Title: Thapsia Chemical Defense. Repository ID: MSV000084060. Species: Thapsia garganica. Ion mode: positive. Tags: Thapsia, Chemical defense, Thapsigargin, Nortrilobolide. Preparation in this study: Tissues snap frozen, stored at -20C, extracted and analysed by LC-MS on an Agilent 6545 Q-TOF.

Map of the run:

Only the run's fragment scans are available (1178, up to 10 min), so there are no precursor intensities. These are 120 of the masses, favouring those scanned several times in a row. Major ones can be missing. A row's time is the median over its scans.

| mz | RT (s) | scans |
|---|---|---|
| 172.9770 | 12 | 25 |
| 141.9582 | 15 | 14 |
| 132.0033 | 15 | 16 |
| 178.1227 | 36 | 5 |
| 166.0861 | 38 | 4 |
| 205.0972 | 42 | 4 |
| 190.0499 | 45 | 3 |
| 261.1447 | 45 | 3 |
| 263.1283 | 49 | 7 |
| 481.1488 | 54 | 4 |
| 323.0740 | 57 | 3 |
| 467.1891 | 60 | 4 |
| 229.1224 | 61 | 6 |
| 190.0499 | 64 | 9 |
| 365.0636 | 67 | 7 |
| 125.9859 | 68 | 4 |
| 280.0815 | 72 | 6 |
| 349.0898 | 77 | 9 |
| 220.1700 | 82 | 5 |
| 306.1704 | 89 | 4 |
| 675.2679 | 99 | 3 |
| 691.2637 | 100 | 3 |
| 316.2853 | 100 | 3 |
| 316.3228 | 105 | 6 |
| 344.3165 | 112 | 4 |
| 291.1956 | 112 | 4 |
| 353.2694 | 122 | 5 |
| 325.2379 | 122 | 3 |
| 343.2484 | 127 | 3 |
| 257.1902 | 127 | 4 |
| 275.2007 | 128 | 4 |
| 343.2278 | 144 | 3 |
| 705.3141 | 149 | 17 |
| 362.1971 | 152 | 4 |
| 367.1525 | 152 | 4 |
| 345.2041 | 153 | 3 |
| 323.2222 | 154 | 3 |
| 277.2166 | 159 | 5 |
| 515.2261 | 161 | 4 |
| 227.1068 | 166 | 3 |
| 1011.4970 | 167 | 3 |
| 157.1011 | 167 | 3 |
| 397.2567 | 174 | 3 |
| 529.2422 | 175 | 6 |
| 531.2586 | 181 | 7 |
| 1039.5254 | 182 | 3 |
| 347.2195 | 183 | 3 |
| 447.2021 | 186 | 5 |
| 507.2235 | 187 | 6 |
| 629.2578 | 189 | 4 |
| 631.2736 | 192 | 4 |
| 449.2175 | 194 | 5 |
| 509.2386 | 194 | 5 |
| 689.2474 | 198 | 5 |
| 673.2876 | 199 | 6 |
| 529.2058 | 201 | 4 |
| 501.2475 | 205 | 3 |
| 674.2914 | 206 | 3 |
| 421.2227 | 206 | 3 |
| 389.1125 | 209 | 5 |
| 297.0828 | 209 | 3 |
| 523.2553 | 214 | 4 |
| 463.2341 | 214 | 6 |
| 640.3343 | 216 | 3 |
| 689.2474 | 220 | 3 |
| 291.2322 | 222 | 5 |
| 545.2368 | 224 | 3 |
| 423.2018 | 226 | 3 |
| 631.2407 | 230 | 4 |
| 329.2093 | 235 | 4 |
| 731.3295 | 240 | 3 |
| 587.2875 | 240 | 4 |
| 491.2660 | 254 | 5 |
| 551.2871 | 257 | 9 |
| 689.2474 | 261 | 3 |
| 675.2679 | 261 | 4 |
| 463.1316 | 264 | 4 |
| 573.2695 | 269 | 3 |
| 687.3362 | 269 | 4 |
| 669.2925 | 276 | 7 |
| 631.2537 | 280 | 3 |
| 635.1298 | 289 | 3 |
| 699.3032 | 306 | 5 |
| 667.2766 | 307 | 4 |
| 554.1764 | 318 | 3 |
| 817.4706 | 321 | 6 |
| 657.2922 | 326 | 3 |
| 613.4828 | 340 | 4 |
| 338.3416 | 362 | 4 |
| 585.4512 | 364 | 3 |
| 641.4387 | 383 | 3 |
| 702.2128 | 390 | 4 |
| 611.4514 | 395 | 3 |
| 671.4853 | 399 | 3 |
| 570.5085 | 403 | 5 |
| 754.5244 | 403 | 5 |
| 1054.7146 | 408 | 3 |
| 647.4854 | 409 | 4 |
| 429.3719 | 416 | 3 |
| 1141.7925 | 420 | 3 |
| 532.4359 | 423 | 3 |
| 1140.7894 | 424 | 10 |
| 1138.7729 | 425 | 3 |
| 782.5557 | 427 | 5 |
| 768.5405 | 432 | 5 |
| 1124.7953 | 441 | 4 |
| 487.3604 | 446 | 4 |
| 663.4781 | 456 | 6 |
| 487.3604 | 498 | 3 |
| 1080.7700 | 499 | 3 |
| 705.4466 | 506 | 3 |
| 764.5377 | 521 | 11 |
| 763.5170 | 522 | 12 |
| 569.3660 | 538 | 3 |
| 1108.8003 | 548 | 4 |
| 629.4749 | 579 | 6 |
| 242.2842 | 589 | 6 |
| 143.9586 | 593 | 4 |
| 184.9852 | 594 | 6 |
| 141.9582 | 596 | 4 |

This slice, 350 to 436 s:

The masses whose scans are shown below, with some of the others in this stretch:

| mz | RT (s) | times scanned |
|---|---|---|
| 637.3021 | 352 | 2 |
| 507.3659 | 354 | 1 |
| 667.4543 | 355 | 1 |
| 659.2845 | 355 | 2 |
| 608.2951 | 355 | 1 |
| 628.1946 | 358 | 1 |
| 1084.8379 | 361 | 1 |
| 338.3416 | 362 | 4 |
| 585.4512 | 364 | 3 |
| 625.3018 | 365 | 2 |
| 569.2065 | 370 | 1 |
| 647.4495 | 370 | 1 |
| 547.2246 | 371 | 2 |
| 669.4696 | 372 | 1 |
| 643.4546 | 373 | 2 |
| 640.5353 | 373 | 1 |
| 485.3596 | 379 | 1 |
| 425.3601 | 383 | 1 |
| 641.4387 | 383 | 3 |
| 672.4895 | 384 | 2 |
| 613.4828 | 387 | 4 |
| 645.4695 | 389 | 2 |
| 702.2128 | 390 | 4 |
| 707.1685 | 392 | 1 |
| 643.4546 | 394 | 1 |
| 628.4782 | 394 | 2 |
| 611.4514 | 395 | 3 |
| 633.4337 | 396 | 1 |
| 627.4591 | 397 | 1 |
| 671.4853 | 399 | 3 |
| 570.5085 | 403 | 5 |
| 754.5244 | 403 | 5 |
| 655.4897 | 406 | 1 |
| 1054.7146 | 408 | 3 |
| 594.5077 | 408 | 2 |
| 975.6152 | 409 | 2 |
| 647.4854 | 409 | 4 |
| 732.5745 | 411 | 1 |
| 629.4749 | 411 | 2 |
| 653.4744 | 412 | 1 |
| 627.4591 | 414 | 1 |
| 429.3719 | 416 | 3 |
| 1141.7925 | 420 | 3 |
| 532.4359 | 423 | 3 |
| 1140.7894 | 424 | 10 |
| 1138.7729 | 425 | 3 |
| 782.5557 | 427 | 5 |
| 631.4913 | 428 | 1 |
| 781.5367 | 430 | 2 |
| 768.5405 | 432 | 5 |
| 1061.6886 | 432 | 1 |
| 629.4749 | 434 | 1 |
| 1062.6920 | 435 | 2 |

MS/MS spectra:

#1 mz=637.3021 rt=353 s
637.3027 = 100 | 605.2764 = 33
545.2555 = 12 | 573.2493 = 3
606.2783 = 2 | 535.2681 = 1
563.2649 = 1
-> Losses from the precursor: CH4O to 605.2764. Likely formula C37H40N4O6 ([M+H]+, ion C37H41N4O6+). Estimated probability 0.78.
Ranked candidates for C37H40N4O6 [M+H]+: 0.08 C=Cc1c2[nH]c(c1C)C=C1NC(=C3c4[nH]c(c(C)c4C(=O)C3C(=O)OC)C=c3[nH]c(c(C=O)c3CC)=C2)C(CCC(=O)OCC)C1C | 0.08 C=Cc1c(C)c2cc3nc(c(CC(=O)OC)c4nc(cc5[nH]c(cc1[nH]2)c(C)c5CC)C(C)=C4C(=O)OC)C(CCC(=O)OC)=C3C (in silico) | 0.84 not listed

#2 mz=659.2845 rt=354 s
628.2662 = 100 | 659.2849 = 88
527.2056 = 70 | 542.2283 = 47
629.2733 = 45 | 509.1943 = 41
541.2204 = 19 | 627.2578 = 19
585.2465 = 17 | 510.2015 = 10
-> Appears at about the same time as scan 1, and the two masses fit one molecule, C37H40N4O6, as [M+H]+ there and [M+Na]+ here. So this ion is probably C37H40N4NaO6+.
Ranked candidates for C37H40N4O6 [M+Na]+: 0.19 C=CC1=C(C)C2=CC3=NC(=C(CC(=O)OC)C4=NC(=CC5=NC(=CC1=N2)C(C)=C5CC)C(C)=C4C(=O)OC)C(CCC(=O)OC)C3C | 0.19 C=Cc1c2[nH]c(c1C)C=C1NC(=C3c4[nH]c(c(C)c4C(=O)C3C(=O)OC)C=c3[nH]c(c(C=O)c3CC)=C2)C(CCC(=O)OCC)C1C | 0.62 not listed

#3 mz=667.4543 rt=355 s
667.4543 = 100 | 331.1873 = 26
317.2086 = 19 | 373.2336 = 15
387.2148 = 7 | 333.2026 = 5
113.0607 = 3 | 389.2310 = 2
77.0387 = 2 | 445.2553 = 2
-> By mass alone: 77.0387 C6H5+. Formula candidates: C39H64NaO7+ 0.18. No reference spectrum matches.

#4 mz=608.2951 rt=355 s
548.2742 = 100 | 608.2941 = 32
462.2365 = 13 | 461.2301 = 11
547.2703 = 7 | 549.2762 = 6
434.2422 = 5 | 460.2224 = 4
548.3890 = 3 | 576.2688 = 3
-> Losses from the precursor: C2H4O2 to 548.2742, C6H10O4 to 462.2365. Tentative composition C36H39N4O5+. The selected precursor is its M+1 isotope peak.

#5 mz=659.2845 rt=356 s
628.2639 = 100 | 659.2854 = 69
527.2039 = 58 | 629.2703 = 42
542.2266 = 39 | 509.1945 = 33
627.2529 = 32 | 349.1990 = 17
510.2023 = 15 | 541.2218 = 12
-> Appears at about the same time as scan 1, and the two masses fit one molecule, C37H40N4O6, as [M+H]+ there and [M+Na]+ here. That would make the ion C37H40N4NaO6+.
Ranked candidates for C37H40N4O6 [M+Na]+: 0.19 C=CC1=C(C)C2=CC3=NC(=C(CC(=O)OC)C4=NC(=CC5=NC(=CC1=N2)C(C)=C5CC)C(C)=C4C(=O)OC)C(CCC(=O)OC)C3C | 0.19 C=Cc1c2[nH]c(c1C)C=C1NC(=C3c4[nH]c(c(C)c4C(=O)C3C(=O)OC)C=c3[nH]c(c(C=O)c3CC)=C2)C(CCC(=O)OCC)C1C | 0.62 not listed

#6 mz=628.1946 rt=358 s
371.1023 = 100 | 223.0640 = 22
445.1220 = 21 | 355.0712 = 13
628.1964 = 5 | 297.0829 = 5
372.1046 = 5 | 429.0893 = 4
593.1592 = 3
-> Reads as siloxane background ion. Estimated probability 0.95.

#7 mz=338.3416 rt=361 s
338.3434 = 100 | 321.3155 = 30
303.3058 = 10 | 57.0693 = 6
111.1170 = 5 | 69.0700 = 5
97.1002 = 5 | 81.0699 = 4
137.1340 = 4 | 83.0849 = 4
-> Losses from the precursor: NH3 to 321.3155. By mass alone: 111.1170 C8H15+, 97.1002 C7H13+, 81.0699 C6H9+, 69.0700 C5H9+, 57.0693 C4H9+. No confident formula. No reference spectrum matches.

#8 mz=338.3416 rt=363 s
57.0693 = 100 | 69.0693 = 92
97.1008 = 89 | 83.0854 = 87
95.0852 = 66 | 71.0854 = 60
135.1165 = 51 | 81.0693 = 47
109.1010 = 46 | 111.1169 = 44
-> Likely formula C22H43NO ([M+H]+, ion C22H44NO+). Estimated probability 0.93. Likely class: Fatty Acyls.

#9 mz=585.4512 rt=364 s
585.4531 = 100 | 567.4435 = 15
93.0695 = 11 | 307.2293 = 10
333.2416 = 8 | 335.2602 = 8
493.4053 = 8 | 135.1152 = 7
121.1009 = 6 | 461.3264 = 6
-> Tentative composition C37H61O5+. Estimated probability 0.83.

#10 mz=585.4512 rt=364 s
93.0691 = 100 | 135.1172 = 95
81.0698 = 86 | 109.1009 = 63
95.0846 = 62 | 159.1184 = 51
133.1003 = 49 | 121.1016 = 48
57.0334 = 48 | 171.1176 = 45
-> Tentative composition C37H61O5+. Estimated probability 0.90.

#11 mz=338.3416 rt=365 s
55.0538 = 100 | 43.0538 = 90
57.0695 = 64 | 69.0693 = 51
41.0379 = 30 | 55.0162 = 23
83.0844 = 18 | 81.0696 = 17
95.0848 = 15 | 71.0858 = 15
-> The ion is C22H44NO+. Estimated probability 1.00. Likely class: Fatty Acyls.

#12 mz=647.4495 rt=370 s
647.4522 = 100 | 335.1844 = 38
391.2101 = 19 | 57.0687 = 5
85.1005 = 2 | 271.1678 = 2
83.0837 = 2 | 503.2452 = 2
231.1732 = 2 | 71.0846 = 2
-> Likely formula C36H64O8 ([M+Na]+, ion C36H64NaO8+). Estimated probability 0.72.

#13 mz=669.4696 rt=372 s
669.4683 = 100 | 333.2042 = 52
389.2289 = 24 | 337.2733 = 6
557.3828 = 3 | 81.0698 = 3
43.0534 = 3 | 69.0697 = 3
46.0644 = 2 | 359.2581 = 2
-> By mass alone: 81.0698 C6H9+, 69.0697 C5H9+, 43.0534 C3H7+. No confident formula. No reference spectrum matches.

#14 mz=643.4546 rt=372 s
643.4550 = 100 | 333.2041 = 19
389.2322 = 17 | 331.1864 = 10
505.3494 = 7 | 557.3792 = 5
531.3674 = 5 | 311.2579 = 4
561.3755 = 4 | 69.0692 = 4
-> By mass alone: 69.0692 C5H9+. No confident formula. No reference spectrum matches.

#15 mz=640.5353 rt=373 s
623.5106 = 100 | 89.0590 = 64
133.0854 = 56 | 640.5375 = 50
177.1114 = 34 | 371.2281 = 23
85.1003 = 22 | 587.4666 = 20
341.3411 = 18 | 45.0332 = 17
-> Tentatively CCCCCCCCCCCCCCCCCCOCCOCCOCCOCCOCCOCCOCCOCCO or a related isomer (C34H70O9, [M+NH4]+). Estimated probability 0.51. Likely class: Organooxygen compounds.
Ranked candidates for C34H70O9 [M+NH4]+: 0.43 CCCCCCCCCCCCCCCCCCOCCOCCOCCOCCOCCOCCOCCOCCO | 0.57 not listed

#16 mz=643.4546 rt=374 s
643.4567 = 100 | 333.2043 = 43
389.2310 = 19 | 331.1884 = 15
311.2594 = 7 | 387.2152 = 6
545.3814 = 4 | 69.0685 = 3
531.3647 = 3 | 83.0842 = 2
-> By mass alone: 83.0842 C6H11+, 69.0685 C5H9+. No confident formula. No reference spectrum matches.

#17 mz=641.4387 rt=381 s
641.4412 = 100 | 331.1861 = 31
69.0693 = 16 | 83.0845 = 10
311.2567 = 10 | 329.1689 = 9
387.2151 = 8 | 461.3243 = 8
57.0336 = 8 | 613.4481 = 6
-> By mass alone: 83.0845 C6H11+, 69.0693 C5H9+, 57.0336 C3H5O+. Formula candidates: C37H62NaO7+ 0.10. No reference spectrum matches.

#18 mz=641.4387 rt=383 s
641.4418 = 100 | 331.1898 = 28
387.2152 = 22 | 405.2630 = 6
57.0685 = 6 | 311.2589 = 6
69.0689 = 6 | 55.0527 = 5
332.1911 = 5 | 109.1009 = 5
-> By mass alone: 109.1009 C8H13+, 69.0689 C5H9+, 57.0685 C4H9+. Formula candidates: C37H62NaO7+ 0.20. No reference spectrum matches.

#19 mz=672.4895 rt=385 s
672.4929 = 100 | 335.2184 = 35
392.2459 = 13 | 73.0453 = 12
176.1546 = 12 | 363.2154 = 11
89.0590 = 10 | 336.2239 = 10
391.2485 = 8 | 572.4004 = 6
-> By mass alone: 89.0590 C4H9O2+. Often a marker: 89.0590 (polyethylene glycol unit); isomers are possible. No confident formula. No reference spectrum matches.

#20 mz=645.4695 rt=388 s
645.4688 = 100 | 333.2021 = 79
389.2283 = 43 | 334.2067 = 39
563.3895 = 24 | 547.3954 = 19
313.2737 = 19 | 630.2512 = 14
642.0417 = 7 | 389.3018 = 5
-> Tentative composition C39H65O7+. A better scan would help confirm this.

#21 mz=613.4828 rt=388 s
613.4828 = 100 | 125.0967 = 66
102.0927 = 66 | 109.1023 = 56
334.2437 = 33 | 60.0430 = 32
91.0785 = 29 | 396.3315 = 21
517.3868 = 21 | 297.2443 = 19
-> The ion is C39H65O5+. A better scan would help confirm this.

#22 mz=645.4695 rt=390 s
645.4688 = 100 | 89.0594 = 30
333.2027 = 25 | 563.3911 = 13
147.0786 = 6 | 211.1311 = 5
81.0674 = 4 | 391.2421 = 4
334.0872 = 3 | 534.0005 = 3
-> Tentative composition C39H65O7+. A better scan would help confirm this. Estimated probability 0.60.

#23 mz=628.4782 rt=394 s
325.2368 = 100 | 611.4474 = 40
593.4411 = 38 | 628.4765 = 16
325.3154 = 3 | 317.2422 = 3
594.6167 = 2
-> Losses from the precursor: NH3 to 611.4474, H2O + NH3 to 593.4411. Tentative composition C35H66NO8+. Estimated probability 0.66.

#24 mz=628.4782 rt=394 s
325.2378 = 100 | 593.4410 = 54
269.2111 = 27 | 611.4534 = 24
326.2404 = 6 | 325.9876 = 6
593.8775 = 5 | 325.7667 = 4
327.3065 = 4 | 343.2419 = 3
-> Losses from the precursor: H2O + NH3 to 593.4410. Tentative composition C35H66NO8+. Estimated probability 0.66.

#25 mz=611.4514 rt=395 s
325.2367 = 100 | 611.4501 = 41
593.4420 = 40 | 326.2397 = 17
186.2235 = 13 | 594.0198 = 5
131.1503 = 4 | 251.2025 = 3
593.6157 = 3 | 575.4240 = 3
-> Losses from the precursor: H2O to 593.4420. Tentative composition C35H63O8+. Another ion of the same compound would help confirm this. Estimated probability 0.56.

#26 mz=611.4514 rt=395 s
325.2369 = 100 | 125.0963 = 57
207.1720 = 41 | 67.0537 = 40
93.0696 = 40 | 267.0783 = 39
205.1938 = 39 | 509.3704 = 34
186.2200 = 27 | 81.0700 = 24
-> Tentative composition C35H63O8+. Estimated probability 0.58.
Ranked candidates for C35H62O8 [M+H]+: 0.14 CCCCCCCCCCC(O)C1CCC(C(O)CCC(O)C2CCC(CCCCCC(O)CC3=CC(C)OC3=O)O2)O1 | 0.04 annoglaxin, CCCCCCCCCCC(O)CC(O)C1CCC(C(O)CCC(=O)CCCC(O)CCCCCC2=CC(C)OC2=O)O1 | 0.82 not listed

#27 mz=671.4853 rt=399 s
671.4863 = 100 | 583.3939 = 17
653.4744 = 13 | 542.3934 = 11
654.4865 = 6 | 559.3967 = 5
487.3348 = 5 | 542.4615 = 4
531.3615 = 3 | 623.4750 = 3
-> Losses from the precursor: H2O to 653.4744. Tentative composition C39H68NaO7+. Estimated probability 0.58.

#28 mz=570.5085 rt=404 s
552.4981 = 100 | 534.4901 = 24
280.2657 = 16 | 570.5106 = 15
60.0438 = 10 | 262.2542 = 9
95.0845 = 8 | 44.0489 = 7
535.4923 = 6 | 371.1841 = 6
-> Losses from the precursor: H2O to 552.4981. Tentatively the lipid Cer 34:1;O4 (C34H67NO5, [M+H]+). Estimated probability 0.62.

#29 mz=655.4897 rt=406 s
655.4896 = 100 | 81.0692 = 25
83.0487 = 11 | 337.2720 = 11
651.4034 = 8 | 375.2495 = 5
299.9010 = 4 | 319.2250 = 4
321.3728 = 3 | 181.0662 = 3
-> By mass alone: 81.0692 C6H9+. Formula candidates: C41H67O6+ 0.11. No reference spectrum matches.

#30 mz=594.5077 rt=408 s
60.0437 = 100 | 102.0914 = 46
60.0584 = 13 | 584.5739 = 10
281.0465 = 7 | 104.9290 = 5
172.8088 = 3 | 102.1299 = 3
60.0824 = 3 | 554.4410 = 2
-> By mass alone: 102.0914 C5H12NO+, 60.0437 C2H6NO+. Formula candidates: C36H68NO5+ 0.36. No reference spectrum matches.

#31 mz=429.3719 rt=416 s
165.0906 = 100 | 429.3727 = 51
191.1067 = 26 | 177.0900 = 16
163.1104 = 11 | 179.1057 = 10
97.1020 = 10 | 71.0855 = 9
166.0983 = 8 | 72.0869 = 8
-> The ion is C29H49O2+. Estimated probability 0.98. Likely class: Prenol lipids.
Ranked candidates for C29H48O2 [M+H]+: 0.26 Cc1c(C)c2c(c(C)c1O)CCC(C)(C=CCC(C)CCCC(C)CCCC(C)C)O2 | 0.74 not listed

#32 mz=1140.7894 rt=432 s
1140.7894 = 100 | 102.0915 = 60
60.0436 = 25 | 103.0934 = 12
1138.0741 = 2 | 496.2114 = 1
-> By mass alone: 102.0915 C5H12NO+, 60.0436 C2H6NO+. No confident formula. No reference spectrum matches.

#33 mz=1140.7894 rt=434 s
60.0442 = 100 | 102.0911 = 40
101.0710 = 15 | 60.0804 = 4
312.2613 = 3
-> By mass alone: 101.0710 C4H9N2O+, 60.0442 C2H6NO+. No confident formula. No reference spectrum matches.

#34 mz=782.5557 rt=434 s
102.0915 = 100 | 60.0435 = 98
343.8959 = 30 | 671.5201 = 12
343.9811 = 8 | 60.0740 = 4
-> Tentative composition C47H76NO8+. Estimated probability 0.64.

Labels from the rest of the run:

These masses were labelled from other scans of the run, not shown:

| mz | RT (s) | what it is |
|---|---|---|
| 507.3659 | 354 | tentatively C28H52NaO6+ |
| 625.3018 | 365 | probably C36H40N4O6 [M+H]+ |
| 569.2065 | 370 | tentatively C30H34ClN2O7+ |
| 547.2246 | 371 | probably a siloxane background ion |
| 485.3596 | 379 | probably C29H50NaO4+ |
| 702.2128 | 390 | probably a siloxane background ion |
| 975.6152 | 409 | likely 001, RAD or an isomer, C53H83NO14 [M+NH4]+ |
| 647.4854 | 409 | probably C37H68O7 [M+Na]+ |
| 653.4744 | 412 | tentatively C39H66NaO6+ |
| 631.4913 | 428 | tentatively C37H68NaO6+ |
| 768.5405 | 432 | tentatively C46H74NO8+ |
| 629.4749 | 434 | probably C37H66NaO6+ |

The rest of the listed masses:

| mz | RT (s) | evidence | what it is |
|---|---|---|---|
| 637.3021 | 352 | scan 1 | probably C37H40N4O6 [M+H]+ |
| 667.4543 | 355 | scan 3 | unlabelled |
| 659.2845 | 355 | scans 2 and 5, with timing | probably [M+Na]+ of the molecule that gives 637.3021 (C37H40N4O6) |
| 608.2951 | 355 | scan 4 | perhaps an isotope peak of C36H39N4O5+ |
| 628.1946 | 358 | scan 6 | probably a siloxane background ion |
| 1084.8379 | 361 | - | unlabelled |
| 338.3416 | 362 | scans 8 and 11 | probably C22H43NO [M+H]+ |
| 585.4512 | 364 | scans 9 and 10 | tentatively C37H61O5+ |
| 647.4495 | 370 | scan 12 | probably C36H64O8 [M+Na]+ |
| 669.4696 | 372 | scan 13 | unlabelled |
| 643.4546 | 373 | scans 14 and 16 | unlabelled |
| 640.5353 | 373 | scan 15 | tentatively CCCCCCCCCCCCCCCCCCOCCOCCOCCOCCOCCOCCOCCOCCO or an isomer, C34H70O9 [M+NH4]+, usually a lab contaminant |
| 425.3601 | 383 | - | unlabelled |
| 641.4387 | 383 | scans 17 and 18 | unlabelled |
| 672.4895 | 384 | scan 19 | unlabelled |
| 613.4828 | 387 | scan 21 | probably C39H65O5+ |
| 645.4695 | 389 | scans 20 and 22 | tentatively C39H65O7+ |
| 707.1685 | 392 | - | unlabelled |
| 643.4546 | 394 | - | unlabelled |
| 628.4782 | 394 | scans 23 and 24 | tentatively C35H66NO8+ |
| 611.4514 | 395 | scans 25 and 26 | tentatively C35H63O8+ |
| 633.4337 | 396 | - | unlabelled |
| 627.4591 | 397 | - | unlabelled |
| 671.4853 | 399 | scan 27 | tentatively C39H68NaO7+ |
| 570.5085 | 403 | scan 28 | tentatively Cer 34:1;O4, C34H67NO5 [M+H]+ |
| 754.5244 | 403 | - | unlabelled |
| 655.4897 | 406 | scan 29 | unlabelled |
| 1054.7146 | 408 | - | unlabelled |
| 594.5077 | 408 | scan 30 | unlabelled |
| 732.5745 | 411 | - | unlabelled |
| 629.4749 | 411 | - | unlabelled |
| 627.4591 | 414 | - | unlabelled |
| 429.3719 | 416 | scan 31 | C29H49O2+ |
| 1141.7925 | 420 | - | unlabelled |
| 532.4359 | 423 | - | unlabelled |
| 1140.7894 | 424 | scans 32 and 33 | unlabelled |
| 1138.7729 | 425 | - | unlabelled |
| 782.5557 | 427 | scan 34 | tentatively C47H76NO8+ |
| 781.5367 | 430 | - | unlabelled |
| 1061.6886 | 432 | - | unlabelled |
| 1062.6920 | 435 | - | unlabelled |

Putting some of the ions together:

- At 352 s, 2 masses probably come from one molecule, C37H40N4O6: 637.3021 [M+H]+ and 659.2845 [M+Na]+.